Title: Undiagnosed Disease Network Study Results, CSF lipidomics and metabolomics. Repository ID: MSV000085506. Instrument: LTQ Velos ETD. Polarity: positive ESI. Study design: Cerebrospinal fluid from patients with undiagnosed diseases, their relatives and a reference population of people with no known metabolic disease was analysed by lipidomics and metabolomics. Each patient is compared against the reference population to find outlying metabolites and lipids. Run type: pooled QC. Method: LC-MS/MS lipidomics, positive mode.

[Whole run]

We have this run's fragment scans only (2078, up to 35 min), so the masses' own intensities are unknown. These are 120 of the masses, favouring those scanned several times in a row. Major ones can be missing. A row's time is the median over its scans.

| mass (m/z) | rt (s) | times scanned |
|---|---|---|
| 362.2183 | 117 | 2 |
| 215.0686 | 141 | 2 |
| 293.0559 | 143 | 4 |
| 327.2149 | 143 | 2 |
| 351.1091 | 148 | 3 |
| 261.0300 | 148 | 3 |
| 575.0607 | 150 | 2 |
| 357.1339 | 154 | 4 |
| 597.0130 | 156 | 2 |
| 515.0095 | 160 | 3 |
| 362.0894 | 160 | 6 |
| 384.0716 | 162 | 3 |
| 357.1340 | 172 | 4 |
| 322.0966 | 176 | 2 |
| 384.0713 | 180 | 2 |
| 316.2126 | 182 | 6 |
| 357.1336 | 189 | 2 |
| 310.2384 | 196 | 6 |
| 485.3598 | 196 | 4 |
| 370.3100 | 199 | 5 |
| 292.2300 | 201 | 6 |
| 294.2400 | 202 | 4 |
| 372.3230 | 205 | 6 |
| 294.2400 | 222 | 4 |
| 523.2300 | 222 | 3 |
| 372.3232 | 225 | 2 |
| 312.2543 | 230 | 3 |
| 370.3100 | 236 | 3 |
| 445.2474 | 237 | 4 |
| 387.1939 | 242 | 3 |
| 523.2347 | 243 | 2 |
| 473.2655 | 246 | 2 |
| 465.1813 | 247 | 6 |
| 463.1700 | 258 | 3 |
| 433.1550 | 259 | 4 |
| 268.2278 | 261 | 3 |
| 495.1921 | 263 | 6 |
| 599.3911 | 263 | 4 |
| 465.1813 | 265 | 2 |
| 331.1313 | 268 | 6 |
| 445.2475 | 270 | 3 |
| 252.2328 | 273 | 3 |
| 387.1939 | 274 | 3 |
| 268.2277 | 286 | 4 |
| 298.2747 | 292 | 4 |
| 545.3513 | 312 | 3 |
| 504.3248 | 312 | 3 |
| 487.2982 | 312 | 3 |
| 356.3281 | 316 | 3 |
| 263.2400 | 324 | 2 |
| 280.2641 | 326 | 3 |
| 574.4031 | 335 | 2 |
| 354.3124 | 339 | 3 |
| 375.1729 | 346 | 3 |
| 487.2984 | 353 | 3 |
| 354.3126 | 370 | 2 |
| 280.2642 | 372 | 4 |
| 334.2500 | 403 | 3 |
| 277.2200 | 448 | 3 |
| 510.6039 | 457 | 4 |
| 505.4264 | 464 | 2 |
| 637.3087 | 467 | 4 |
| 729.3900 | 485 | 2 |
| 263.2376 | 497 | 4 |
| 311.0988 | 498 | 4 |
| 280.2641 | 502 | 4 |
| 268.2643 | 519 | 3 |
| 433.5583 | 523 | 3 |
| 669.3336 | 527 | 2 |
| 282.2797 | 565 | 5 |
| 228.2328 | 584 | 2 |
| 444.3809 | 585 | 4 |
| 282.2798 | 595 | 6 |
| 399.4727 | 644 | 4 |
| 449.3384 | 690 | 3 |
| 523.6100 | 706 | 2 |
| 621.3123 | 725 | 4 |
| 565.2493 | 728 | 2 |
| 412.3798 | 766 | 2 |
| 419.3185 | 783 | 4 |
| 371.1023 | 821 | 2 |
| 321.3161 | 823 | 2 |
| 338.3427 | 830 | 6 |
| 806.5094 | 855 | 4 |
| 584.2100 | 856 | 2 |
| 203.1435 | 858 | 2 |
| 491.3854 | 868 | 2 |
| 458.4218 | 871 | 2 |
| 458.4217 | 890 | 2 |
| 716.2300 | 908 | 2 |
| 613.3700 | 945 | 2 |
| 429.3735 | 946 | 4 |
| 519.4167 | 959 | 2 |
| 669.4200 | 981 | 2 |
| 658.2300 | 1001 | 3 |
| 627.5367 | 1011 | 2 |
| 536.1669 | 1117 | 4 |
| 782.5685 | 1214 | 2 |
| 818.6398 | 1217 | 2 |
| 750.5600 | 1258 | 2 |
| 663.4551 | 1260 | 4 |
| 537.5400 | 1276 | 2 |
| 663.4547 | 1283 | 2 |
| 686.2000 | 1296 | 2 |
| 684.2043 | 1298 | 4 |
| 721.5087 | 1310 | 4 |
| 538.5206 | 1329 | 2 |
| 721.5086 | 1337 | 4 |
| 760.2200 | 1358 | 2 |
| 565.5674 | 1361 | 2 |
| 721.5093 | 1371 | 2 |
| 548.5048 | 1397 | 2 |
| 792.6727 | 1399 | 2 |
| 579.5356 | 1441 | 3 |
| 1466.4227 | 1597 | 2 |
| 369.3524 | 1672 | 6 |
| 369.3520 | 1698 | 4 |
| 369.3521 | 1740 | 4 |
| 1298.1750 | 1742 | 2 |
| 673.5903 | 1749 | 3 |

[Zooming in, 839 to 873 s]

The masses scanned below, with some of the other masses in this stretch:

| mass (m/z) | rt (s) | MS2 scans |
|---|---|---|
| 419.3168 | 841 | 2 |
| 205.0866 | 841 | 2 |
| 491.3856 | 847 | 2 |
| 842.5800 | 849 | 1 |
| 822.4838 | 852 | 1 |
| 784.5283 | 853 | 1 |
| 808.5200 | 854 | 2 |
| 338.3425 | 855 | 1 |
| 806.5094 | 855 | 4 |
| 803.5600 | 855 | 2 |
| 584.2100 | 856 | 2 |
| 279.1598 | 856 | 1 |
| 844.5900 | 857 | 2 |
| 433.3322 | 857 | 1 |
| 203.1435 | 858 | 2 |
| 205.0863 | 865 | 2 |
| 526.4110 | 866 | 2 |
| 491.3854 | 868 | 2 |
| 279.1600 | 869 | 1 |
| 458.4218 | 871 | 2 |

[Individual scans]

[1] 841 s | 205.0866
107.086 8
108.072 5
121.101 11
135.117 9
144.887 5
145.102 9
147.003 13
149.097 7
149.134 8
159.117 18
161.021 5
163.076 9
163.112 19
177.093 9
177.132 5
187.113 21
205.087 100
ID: Best ion formula, uncertain: C12H13O3+. This scan alone may not settle the call.

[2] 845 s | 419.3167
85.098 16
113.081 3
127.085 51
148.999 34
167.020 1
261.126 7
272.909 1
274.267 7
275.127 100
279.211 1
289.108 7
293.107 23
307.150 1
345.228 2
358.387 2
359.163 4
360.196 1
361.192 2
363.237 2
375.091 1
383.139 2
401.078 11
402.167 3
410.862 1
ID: Best ion formula, uncertain: C26H43O4+. This scan alone may not settle the call. Much of the strong signal is not assigned to this ion.

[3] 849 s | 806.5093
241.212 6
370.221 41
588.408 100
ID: Ion C48H69N3NaO6+, likely [M+Na]+ of C48H69N3O6; structure open. Estimated probability 0.75. Class: Benzene and substituted derivatives. This scan alone may not settle the call.

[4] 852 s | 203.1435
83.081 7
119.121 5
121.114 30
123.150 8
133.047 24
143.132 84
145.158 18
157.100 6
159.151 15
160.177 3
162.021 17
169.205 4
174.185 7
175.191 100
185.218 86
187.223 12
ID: Best ion formula, uncertain: C14H19O+. This scan alone may not settle the call.

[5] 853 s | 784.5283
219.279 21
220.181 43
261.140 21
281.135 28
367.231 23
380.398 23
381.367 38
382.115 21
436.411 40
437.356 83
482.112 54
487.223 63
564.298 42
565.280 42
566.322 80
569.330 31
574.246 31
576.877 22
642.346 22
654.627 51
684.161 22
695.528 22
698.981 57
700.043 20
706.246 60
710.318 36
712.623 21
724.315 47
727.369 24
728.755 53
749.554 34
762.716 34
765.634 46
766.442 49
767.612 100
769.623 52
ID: Comes out with scan 3, and the two masses fit one molecule, C48H69N3O6, as [M+Na]+ there and [M+H]+ here. The ion is then C48H70N3O6+.

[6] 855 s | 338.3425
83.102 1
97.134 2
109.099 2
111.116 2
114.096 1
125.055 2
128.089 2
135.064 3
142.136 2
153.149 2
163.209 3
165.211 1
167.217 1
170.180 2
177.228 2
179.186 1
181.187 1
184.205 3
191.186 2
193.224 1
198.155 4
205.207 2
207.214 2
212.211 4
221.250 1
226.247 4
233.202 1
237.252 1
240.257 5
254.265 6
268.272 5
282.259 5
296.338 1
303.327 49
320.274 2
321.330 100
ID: Composition C22H44NO+; not identified further. This scan alone may not settle the call. Much of the strong signal is not assigned to this ion.

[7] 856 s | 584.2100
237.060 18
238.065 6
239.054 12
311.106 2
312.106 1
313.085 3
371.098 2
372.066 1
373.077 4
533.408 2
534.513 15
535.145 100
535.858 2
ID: Formula candidates: C28H35NNaO11+, score 0.27.

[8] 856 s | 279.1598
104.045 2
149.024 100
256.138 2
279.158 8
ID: Ion C16H23O4+, likely [M+H]+ of C16H22O4; structure open. Estimated probability 0.87. Class: Benzene and substituted derivatives.
Peak formulas, by exact mass: 149.024 C8H5O3+; 279.158 C16H23O4+ precursor

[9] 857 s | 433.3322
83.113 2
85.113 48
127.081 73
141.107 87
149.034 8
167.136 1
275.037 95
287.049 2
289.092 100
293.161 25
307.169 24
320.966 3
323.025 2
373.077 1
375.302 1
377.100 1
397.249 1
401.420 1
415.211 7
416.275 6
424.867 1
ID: Best ion formula, uncertain: C27H45O4+. This scan alone may not settle the call. Much of the strong signal is not assigned to this ion.

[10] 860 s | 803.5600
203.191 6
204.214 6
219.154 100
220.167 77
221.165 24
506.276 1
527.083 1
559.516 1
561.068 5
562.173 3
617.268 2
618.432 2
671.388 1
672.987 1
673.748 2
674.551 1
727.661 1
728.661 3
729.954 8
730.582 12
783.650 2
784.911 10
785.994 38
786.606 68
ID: Best ion formula, uncertain: C48H73N4O6+. The selected precursor is its M+2 isotope peak.

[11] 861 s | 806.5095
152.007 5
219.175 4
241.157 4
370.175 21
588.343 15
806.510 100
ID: Tentatively CC(C)Cc1cc(Cn2c(=O)n(Cc3cc(CC(C)C)c(O)c(C(C)(C)C)c3)c(=O)n(Cc3cc(CC(C)C)c(O)c(C(C)(C)C)c3)c2=O)cc(C(C)(C)C)c1O or a related isomer (C48H69N3O6, [M+Na]+). Estimated probability 0.51. Class: Benzene and substituted derivatives.
Peak formulas, by exact mass: 152.007 C3H3N3NaO3+; 219.175 C15H23O+; 806.510 C48H69N3NaO6+ precursor

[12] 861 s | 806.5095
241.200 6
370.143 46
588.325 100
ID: Ion C48H69N3NaO6+, likely [M+Na]+ of C48H69N3O6; structure open. Estimated probability 0.75. Class: Benzene and substituted derivatives. This scan alone may not settle the call.
Peak formulas, by exact mass: 588.325 C36H43N3NaO3+

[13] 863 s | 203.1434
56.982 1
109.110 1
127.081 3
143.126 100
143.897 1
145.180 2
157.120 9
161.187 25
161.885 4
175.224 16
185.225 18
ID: Best ion formula, uncertain: C14H19O+. This scan alone may not settle the call. Much of the strong signal is not assigned to this ion.

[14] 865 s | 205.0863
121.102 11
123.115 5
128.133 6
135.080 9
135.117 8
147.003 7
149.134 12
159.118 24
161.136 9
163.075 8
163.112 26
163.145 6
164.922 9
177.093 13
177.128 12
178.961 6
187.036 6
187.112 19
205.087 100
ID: Best ion formula, uncertain: C12H13O3+. This scan alone may not settle the call.

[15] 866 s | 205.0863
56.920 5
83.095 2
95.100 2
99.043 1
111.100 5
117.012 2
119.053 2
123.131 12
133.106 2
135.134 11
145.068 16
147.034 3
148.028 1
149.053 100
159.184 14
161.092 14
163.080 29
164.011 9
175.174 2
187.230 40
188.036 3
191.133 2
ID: Composition C12H13O3+; not identified further. This scan alone may not settle the call. Much of the strong signal is not assigned to this ion.

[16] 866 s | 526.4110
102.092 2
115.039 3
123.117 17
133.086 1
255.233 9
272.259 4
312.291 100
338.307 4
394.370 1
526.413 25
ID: Formula candidates: C30H56NO6+, score 0.79. Under C30H56NO6+: assigned ions: 338.307 C21H40NO2+, 312.291 C19H38NO2+, 255.233 C16H31O2+, 123.117 C9H15+.

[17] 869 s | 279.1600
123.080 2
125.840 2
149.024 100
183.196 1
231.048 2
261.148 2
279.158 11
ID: Tentatively Dibutyl phthalate, CCCCOC(=O)c1ccccc1C(=O)OCCCC or a related isomer (C16H22O4, [M+H]+). Estimated probability 0.52. Class: Benzene and substituted derivatives.
Peak formulas, by exact mass: 149.024 C8H5O3+; 279.158 C16H23O4+ precursor

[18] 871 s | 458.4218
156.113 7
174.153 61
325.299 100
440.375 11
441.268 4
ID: Best ion formula, uncertain: C27H56NO4+. This scan alone may not settle the call. Estimated probability 0.69.

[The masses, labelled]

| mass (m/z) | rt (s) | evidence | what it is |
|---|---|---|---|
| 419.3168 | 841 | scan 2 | tentatively C26H43O4+ (the spectrum may be mixed) |
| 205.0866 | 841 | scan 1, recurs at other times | tentatively C12H13O3+ (perhaps background, or a peak's tail) |
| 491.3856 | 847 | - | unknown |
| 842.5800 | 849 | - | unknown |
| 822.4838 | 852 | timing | probably [M+K]+ of the molecule that gives 806.5094 (C48H69N3O6), usually a lab contaminant |
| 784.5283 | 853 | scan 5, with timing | probably [M+H]+ of the molecule that gives 806.5094 (C48H69N3O6), usually a lab contaminant |
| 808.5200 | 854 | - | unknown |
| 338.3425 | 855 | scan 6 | probably C22H44NO+ (the spectrum may be mixed) |
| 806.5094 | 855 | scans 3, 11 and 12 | tentatively CC(C)Cc1cc(Cn2c(=O)n(Cc3cc(CC(C)C)c(O)c(C(C)(C)C)c3)c(=O)n(Cc3cc(CC(C)C)c(O)c(C(C)(C)C)c3)c2=O)cc(C(C)(C)C)c1O or an isomer, C48H69N3O6 [M+Na]+, usually a lab contaminant |
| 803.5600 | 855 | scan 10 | perhaps an isotope peak of C48H73N4O6+ |
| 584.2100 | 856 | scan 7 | unknown |
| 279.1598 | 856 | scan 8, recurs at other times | probably C16H22O4 [M+H]+ (perhaps background, or a peak's tail) |
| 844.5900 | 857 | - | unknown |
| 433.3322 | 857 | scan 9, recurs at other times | tentatively C27H45O4+ (the spectrum may be mixed) (perhaps background, or a peak's tail) |
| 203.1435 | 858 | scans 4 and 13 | tentatively C14H19O+ |
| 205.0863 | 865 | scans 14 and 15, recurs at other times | tentatively C12H13O3+ (perhaps background, or a peak's tail) |
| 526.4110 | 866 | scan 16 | unknown |
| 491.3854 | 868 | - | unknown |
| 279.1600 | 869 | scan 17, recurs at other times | tentatively Dibutyl phthalate or an isomer, C16H22O4 [M+H]+, usually a lab contaminant (perhaps background, or a peak's tail) |
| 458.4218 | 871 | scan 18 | tentatively C27H56NO4+ |

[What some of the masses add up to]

- At 855 s, 3 masses probably come from one molecule, tentatively CC(C)Cc1cc(Cn2c(=O)n(Cc3cc(CC(C)C)c(O)c(C(C)(C)C)c3)c(=O)n(Cc3cc(CC(C)C)c(O)c(C(C)(C)C)c3)c2=O)cc(C(C)(C)C)c1O or an isomer (C48H69N3O6), usually a lab contaminant: 806.5094 [M+Na]+, 784.5283 [M+H]+ and 822.4838 [M+K]+.